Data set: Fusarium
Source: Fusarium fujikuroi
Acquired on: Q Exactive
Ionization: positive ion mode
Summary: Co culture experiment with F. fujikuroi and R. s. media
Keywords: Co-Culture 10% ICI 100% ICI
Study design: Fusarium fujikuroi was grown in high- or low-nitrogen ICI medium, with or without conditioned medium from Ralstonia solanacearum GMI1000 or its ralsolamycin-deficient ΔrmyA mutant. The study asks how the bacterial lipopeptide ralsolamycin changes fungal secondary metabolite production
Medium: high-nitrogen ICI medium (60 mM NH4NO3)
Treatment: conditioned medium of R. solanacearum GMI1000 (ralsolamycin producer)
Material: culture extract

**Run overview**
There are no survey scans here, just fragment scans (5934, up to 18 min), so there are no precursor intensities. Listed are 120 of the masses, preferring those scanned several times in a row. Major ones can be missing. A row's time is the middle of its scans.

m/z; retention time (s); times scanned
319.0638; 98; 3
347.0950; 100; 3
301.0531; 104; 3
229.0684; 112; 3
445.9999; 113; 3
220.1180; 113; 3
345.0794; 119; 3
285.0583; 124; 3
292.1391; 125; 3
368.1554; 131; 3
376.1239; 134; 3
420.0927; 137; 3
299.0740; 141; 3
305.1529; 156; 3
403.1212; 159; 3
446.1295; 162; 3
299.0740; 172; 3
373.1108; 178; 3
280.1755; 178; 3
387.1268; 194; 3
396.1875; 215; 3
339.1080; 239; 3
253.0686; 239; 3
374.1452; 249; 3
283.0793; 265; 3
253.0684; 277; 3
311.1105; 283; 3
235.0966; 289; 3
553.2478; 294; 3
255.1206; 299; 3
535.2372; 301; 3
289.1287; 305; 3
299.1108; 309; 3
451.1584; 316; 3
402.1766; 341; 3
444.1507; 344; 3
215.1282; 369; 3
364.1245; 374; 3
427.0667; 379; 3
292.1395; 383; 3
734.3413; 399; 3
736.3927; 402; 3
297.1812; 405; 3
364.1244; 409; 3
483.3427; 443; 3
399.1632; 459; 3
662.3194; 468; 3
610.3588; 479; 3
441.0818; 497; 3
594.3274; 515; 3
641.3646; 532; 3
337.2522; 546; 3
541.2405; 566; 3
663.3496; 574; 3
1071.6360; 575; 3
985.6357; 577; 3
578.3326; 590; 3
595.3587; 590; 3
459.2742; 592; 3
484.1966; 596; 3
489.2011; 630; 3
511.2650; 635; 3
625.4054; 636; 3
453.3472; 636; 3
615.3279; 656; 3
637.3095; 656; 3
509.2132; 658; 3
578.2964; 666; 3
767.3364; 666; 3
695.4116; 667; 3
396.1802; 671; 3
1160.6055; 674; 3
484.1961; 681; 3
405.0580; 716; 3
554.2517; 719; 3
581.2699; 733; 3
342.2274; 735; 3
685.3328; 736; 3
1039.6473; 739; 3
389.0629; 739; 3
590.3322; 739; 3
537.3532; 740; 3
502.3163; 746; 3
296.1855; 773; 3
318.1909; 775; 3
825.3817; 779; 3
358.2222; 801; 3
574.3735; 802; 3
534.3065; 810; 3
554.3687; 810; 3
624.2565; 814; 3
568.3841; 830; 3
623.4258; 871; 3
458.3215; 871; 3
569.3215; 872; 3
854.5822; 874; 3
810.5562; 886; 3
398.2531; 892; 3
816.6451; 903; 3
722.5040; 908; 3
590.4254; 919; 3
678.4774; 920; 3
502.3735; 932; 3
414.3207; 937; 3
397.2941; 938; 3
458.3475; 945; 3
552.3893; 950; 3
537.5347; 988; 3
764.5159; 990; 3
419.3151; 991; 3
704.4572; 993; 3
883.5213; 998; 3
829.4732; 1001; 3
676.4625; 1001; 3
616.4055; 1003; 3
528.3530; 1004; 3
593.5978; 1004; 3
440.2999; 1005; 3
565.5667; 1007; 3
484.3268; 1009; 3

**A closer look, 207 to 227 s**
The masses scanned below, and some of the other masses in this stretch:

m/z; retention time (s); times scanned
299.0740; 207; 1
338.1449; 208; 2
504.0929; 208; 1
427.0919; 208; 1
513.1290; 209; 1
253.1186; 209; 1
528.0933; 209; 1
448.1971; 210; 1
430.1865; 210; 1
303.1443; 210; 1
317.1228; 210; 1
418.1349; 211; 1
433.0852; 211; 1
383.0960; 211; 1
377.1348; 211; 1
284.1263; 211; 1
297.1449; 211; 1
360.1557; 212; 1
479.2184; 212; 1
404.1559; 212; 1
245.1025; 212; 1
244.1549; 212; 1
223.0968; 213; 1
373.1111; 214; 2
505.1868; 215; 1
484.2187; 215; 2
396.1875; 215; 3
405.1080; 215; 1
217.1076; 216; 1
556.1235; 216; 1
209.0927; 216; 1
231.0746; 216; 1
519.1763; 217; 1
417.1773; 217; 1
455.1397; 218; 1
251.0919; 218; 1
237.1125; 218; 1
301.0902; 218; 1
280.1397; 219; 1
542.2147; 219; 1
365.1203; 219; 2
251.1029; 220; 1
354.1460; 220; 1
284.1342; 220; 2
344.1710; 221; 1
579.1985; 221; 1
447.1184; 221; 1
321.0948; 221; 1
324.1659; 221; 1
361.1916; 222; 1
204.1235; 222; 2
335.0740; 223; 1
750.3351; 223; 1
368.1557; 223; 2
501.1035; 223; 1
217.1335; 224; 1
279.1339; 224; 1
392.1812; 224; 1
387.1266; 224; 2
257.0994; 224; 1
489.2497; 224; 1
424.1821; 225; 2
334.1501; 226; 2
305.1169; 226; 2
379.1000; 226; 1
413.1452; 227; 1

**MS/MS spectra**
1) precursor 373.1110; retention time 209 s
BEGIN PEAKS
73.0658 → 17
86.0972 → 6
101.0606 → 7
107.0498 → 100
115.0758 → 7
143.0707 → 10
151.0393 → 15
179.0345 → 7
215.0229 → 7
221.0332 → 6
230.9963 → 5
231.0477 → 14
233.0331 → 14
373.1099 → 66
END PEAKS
Small ions: 115.0758 C6H11O2+, 107.0498 C7H7O+, 101.0606 C5H9O2+, 86.0972 C5H12N+. No formula scored well. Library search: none.

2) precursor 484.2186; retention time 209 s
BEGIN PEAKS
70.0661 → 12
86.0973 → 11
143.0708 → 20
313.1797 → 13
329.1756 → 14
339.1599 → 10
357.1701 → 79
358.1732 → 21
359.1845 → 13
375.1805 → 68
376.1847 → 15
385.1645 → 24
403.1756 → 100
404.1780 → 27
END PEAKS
Tentative composition C23H34NO10+. This spectrum alone may not be enough to confirm it. Estimated probability 0.58.
Peak formulas, by exact mass: m/z 313.1797 C20H25O3+; m/z 329.1756 C20H25O4+; m/z 339.1599 C21H23O4+; m/z 357.1701 C21H25O5+; m/z 375.1805 C21H27O6+; m/z 385.1645 C22H25O6+; m/z 403.1756 C22H27O7+

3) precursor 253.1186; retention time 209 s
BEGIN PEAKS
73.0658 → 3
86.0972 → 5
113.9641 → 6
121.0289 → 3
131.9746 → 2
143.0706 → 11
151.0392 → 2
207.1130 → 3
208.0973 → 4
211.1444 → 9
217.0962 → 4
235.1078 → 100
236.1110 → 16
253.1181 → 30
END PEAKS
Tentative formulas, best first: C12H17N2O4+ 0.89. The first would be C12H16N2O4 as [M+H]+. Under C12H17N2O4+: peaks explained: 235.1078 C12H15N2O3+, 208.0973 C11H14NO3+, 86.0972 C5H12N+. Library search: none.

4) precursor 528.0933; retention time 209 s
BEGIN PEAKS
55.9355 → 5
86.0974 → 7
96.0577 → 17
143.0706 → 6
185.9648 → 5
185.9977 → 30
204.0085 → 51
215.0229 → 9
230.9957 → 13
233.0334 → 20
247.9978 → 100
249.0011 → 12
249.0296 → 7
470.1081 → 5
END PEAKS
Small ions: 86.0974 C5H12N+. No formula scored well. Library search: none.

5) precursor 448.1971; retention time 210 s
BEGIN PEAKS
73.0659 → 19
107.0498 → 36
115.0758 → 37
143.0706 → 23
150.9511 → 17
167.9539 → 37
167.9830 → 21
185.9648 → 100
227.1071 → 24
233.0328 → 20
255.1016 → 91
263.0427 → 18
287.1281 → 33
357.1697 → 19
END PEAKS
Small ions: 115.0758 C6H11O2+, 107.0498 C7H7O+. No formula scored well. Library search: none.

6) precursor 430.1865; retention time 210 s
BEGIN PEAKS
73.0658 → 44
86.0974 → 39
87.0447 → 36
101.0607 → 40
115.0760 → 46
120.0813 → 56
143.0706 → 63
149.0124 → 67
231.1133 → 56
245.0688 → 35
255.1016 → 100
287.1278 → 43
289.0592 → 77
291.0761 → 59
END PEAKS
Likely formula C23H27NO7 ([M+H]+, ion C23H28NO7+). A better scan would help confirm this. Estimated probability 0.74.
Peak formulas, by exact mass: m/z 73.0658 C4H9O+; m/z 86.0974 C5H12N+; m/z 87.0447 C4H7O2+; m/z 101.0607 C5H9O2+; m/z 115.0760 C6H11O2+; m/z 120.0813 C8H10N+; m/z 245.0688 C13H11NO4+•; m/z 255.1016 C16H15O3+; m/z 287.1278 C17H19O4+; m/z 289.0592 C14H11NO6+•

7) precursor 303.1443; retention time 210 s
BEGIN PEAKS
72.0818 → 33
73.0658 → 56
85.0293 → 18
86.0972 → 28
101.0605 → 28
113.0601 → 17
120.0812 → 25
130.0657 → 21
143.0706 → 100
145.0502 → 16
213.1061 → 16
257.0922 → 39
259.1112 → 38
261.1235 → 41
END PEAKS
Small ions: 145.0502 C6H9O4+, 130.0657 C9H8N+, 120.0812 C8H10N+, 113.0601 C6H9O2+, 101.0605 C5H9O2+, 86.0972 C5H12N+, 85.0293 C4H5O2+. No formula scored well. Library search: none.

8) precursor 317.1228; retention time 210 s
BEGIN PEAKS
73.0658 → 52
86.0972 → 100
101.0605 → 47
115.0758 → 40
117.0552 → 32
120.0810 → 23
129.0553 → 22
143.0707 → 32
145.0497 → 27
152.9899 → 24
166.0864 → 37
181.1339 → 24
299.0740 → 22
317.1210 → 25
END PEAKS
Small ions: 129.0553 C6H9O3+, 120.0810 C8H10N+, 117.0552 C5H9O3+, 115.0758 C6H11O2+, 101.0605 C5H9O2+, 86.0972 C5H12N+. No formula scored well. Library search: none.

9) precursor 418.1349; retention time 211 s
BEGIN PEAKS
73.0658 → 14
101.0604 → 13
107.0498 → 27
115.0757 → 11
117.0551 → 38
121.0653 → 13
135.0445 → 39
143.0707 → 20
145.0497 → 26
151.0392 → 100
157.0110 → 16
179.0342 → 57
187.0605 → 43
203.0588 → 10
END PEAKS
Tentative formulas, best first: C17H24NO11+ 0.73. Under C17H24NO11+: assigned ions: 187.0605 C8H11O5+, 179.0342 C9H7O4+, 151.0392 C8H7O3+, 145.0497 C6H9O4+, 135.0445 C8H7O2+, 121.0653 C8H9O+, 117.0551 C5H9O3+, 115.0757 C6H11O2+, 107.0498 C7H7O+, 101.0604 C5H9O2+, 73.0658 C4H9O+. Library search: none.

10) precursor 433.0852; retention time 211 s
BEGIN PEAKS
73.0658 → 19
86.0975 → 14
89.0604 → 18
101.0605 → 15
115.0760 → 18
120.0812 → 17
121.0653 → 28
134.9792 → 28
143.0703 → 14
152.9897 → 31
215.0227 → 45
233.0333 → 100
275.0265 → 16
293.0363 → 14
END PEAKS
Small ions: 121.0653 C8H9O+, 120.0812 C8H10N+, 115.0760 C6H11O2+, 101.0605 C5H9O2+, 89.0604 C4H9O2+. No formula scored well. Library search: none.

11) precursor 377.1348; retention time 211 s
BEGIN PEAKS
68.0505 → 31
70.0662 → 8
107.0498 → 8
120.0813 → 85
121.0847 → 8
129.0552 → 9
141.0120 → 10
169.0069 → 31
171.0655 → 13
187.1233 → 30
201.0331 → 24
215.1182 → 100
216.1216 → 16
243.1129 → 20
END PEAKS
Small ions: 129.0552 C6H9O3+, 120.0813 C8H10N+, 107.0498 C7H7O+. No formula scored well. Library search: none.

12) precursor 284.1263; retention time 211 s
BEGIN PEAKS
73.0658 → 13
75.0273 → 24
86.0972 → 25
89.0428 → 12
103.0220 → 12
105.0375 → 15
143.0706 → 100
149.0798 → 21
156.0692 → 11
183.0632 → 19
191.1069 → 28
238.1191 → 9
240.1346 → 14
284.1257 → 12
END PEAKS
Small ions: 86.0972 C5H12N+. Tentative formulas, best first: C9H22N3O5S+ 0.11. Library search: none.

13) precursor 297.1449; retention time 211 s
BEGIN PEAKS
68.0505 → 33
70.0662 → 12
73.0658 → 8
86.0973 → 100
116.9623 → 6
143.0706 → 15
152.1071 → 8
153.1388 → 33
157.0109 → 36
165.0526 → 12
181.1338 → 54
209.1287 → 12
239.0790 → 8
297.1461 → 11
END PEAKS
Small ions: 153.1388 C9H17N2+, 86.0973 C5H12N+. No formula scored well. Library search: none.

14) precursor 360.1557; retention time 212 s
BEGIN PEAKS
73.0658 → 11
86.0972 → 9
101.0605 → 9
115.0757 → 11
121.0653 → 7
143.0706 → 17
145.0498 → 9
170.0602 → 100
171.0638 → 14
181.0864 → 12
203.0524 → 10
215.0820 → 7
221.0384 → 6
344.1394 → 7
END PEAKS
Small ions: 121.0653 C8H9O+, 115.0757 C6H11O2+, 101.0605 C5H9O2+, 86.0972 C5H12N+. Tentative formulas, best first: C18H22N3O5+ 0.17. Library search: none.

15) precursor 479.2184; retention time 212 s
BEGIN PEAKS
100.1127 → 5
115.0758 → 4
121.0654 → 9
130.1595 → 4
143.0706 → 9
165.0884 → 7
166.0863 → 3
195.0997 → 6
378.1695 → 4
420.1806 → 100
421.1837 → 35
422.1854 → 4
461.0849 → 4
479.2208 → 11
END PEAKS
Small ions: 121.0654 C8H9O+. No formula scored well. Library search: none.

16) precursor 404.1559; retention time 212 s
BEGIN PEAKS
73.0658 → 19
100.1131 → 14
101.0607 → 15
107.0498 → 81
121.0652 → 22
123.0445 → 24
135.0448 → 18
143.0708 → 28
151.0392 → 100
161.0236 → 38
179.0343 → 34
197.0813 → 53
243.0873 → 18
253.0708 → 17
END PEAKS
Small ions: 123.0445 C7H7O2+, 121.0652 C8H9O+, 107.0498 C7H7O+, 101.0607 C5H9O2+, 100.1131 C6H14N+. Tentative formulas, best first: C17H26NO10+ 0.48. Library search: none.

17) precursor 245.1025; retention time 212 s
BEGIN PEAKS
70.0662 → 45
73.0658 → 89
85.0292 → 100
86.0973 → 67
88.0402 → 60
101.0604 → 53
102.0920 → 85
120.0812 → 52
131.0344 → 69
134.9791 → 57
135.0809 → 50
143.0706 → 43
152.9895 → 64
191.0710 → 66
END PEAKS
Mass differences fit 3 H2O to 191.0710. Small ions: 135.0809 C9H11O+, 131.0344 C5H7O4+, 120.0812 C8H10N+, 102.0920 C5H12NO+, 101.0604 C5H9O2+, 88.0402 C3H6NO2+, 86.0973 C5H12N+, 85.0292 C4H5O2+. No formula scored well. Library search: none.

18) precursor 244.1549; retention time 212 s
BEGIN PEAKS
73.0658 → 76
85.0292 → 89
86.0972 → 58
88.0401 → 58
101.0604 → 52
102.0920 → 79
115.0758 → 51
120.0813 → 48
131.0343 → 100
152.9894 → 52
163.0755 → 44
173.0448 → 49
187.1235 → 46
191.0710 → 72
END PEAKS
Small ions: 115.0758 C6H11O2+, 102.0920 C5H12NO+, 101.0604 C5H9O2+, 88.0401 C3H6NO2+, 86.0972 C5H12N+, 85.0292 C4H5O2+. No formula scored well. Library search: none.

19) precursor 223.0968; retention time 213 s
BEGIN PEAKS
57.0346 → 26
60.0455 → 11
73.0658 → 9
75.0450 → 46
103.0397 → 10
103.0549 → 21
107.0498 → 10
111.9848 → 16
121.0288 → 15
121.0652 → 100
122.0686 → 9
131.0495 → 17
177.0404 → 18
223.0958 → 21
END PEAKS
Likely formula C12H14O4 ([M+H]+, ion C12H15O4+). Estimated probability 0.93.
Ranked candidates for C12H14O4 [M+H]+: CCC(=O)OCC1COc2ccccc2O1 (in silico), p=7%; 2-[[2-(oxiran-2-ylmethoxy)phenoxy]methyl]oxirane, c1ccc(OCC2CO2)c(OCC2CO2)c1, p=5%; something else, p=88%
Peak formulas, by exact mass: m/z 57.0346 C3H5O+; m/z 73.0658 C4H9O+; m/z 75.0450 C3H7O2+; m/z 103.0397 C4H7O3+; m/z 103.0549 C8H7+; m/z 107.0498 C7H7O+; m/z 121.0288 C7H5O2+; m/z 121.0652 C8H9O+; m/z 131.0495 C9H7O+ loss of C3H8O3; m/z 223.0958 C12H15O4+ precursor

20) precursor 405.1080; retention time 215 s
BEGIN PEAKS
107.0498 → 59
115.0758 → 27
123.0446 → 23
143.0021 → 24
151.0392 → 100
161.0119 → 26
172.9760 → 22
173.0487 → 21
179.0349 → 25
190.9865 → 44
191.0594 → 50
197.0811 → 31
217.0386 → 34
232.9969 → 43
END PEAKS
Small ions: 123.0446 C7H7O2+, 115.0758 C6H11O2+, 107.0498 C7H7O+. No formula scored well. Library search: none.

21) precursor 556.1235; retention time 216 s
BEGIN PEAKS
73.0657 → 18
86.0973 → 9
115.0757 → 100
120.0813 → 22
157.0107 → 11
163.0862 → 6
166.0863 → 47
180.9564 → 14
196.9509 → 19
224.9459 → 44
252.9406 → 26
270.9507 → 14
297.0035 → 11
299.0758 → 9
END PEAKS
Small ions: 120.0813 C8H10N+, 115.0757 C6H11O2+, 86.0973 C5H12N+, 73.0657 C4H9O+. No formula scored well. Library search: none.

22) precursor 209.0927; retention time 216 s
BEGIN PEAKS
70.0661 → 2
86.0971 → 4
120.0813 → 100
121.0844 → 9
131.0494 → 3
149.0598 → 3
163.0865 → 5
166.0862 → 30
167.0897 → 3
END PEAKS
Likely N-carbamoylphenylalanine, NC(=O)NC(Cc1ccccc1)C(=O)O (C10H12N2O3, [M+H]+). Estimated probability 0.75.
Ranked candidates for C10H12N2O3 [M+H]+: N-carbamoylphenylalanine, NC(=O)NC(Cc1ccccc1)C(=O)O, p=75%; something else, p=25%
Peak formulas, by exact mass: m/z 120.0813 C8H10N+ phenylalanine immonium; m/z 163.0865 C9H11N2O+ loss of CH2O2; m/z 166.0862 C9H12NO2+ loss of HNCO

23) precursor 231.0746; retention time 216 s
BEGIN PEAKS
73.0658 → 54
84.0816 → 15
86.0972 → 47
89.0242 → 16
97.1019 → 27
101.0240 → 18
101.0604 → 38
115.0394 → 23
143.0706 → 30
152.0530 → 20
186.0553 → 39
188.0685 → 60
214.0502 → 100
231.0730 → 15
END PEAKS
Elutes with scan 22, and together they fit one molecule, C10H12N2O3, as [M+H]+ there and [M+Na]+ here. That would make the ion C10H12N2NaO3+.
Peak formulas, by exact mass: m/z 73.0658 C4H9O+; m/z 84.0816 C5H10N+; m/z 89.0242 C3H5O3+; m/z 101.0240 C4H5O3+; m/z 101.0604 C5H9O2+; m/z 115.0394 C5H7O3+; m/z 188.0685 C9H11NNaO2+ loss of HNCO; m/z 231.0730 C10H12N2NaO3+ precursor

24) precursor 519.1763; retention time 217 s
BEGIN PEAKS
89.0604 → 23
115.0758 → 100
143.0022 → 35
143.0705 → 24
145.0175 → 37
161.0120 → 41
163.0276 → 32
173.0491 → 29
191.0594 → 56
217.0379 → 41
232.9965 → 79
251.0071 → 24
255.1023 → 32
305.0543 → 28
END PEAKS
Small ions: 115.0758 C6H11O2+, 89.0604 C4H9O2+. No formula scored well. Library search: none.

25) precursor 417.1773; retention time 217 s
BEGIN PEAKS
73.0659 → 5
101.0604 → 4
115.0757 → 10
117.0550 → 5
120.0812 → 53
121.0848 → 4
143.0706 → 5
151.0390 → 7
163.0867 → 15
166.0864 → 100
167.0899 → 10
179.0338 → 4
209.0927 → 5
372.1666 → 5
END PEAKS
Elutes with scan 22, and the two masses fit one molecule, C10H12N2O3, as [M+H]+ there and [2M+H]+ here. That would make the ion C20H25N4O6+.
Peak formulas, by exact mass: m/z 73.0659 C4H9O+; m/z 101.0604 C5H9O2+; m/z 115.0757 C6H11O2+; m/z 117.0550 C5H9O3+; m/z 120.0812 C8H10N+; m/z 151.0390 C8H7O3+; m/z 163.0867 C9H11N2O+; m/z 166.0864 C9H12NO2+; m/z 209.0927 C10H13N2O3+

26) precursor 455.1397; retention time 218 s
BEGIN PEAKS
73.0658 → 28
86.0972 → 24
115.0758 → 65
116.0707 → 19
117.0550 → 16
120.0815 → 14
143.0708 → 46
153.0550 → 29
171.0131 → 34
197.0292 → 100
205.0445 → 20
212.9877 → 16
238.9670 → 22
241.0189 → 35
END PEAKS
Small ions: 153.0550 C8H9O3+, 120.0815 C8H10N+, 117.0550 C5H9O3+, 116.0707 C5H10NO2+, 115.0758 C6H11O2+, 86.0972 C5H12N+. Tentative formulas, best first: C18H23N4O10+ 0.11. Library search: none.

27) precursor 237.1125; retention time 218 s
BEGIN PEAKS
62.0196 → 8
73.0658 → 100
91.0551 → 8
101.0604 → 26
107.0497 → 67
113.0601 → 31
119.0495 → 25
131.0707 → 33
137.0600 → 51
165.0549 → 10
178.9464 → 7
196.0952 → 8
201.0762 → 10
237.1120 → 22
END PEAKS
Likely formula C13H16O4 ([M+H]+, ion C13H17O4+). Estimated probability 0.93.
Peak formulas, by exact mass: m/z 73.0658 C4H9O+; m/z 91.0551 C7H7+; m/z 101.0604 C5H9O2+; m/z 107.0497 C7H7O+; m/z 113.0601 C6H9O2+; m/z 119.0495 C8H7O+; m/z 131.0707 C6H11O3+; m/z 137.0600 C8H9O2+; m/z 165.0549 C9H9O3+ loss of C4H8O; m/z 237.1120 C13H17O4+ precursor

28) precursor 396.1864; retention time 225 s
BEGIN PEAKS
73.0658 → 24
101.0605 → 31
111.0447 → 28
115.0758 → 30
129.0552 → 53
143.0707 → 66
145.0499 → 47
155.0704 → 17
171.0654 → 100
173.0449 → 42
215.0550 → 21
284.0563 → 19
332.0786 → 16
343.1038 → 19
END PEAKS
Small ions: 129.0552 C6H9O3+, 115.0758 C6H11O2+, 111.0447 C6H7O2+, 101.0605 C5H9O2+. No formula scored well. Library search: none.

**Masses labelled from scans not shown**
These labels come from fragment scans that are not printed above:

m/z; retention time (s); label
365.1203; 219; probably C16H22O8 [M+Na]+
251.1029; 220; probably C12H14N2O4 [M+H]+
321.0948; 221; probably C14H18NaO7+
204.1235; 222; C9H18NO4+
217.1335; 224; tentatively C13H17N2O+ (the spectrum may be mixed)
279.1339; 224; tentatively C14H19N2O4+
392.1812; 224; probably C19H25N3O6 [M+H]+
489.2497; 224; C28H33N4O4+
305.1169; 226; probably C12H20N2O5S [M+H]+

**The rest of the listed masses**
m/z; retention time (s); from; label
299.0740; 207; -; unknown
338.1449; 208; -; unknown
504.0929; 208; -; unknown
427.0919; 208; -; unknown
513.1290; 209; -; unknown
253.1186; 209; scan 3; unknown
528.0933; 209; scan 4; unknown
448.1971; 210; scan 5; unknown
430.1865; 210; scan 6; probably C23H27NO7 [M+H]+
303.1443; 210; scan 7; unknown
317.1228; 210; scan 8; unknown
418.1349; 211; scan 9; unknown
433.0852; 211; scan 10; unknown
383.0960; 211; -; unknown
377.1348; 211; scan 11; unknown
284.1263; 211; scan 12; unknown
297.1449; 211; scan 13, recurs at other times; unknown (perhaps background, or a peak's tail)
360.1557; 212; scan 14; unknown
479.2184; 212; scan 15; unknown
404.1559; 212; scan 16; unknown
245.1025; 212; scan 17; unknown
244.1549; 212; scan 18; unknown
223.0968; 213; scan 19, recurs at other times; probably C12H14O4 [M+H]+ (perhaps background, or a peak's tail)
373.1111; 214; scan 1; unknown
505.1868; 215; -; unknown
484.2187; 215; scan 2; tentatively C23H34NO10+
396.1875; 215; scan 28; unknown
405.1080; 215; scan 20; unknown
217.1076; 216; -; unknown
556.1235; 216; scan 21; unknown
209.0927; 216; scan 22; likely N-carbamoylphenylalanine, C10H12N2O3 [M+H]+
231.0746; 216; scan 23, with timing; probably [M+Na]+ of the molecule that gives 209.0927 (likely N-carbamoylphenylalanine)
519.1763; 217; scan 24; unknown
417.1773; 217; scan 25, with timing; probably [2M+H]+ of the molecule that gives 209.0927 (likely N-carbamoylphenylalanine)
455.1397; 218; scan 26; unknown
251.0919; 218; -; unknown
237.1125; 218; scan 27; probably C13H16O4 [M+H]+
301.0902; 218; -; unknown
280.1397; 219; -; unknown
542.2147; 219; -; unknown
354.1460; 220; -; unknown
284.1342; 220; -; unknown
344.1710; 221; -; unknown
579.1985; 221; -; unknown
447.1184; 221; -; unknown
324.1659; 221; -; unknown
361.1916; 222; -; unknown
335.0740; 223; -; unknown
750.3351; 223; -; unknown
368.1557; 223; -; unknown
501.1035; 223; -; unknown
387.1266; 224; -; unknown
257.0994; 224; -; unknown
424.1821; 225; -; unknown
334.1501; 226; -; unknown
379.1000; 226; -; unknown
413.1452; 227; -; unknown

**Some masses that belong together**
- At 216 s, 3 masses probably come from one molecule, likely N-carbamoylphenylalanine (C10H12N2O3): 209.0927 [M+H]+, 231.0746 [M+Na]+ and 417.1773 [2M+H]+.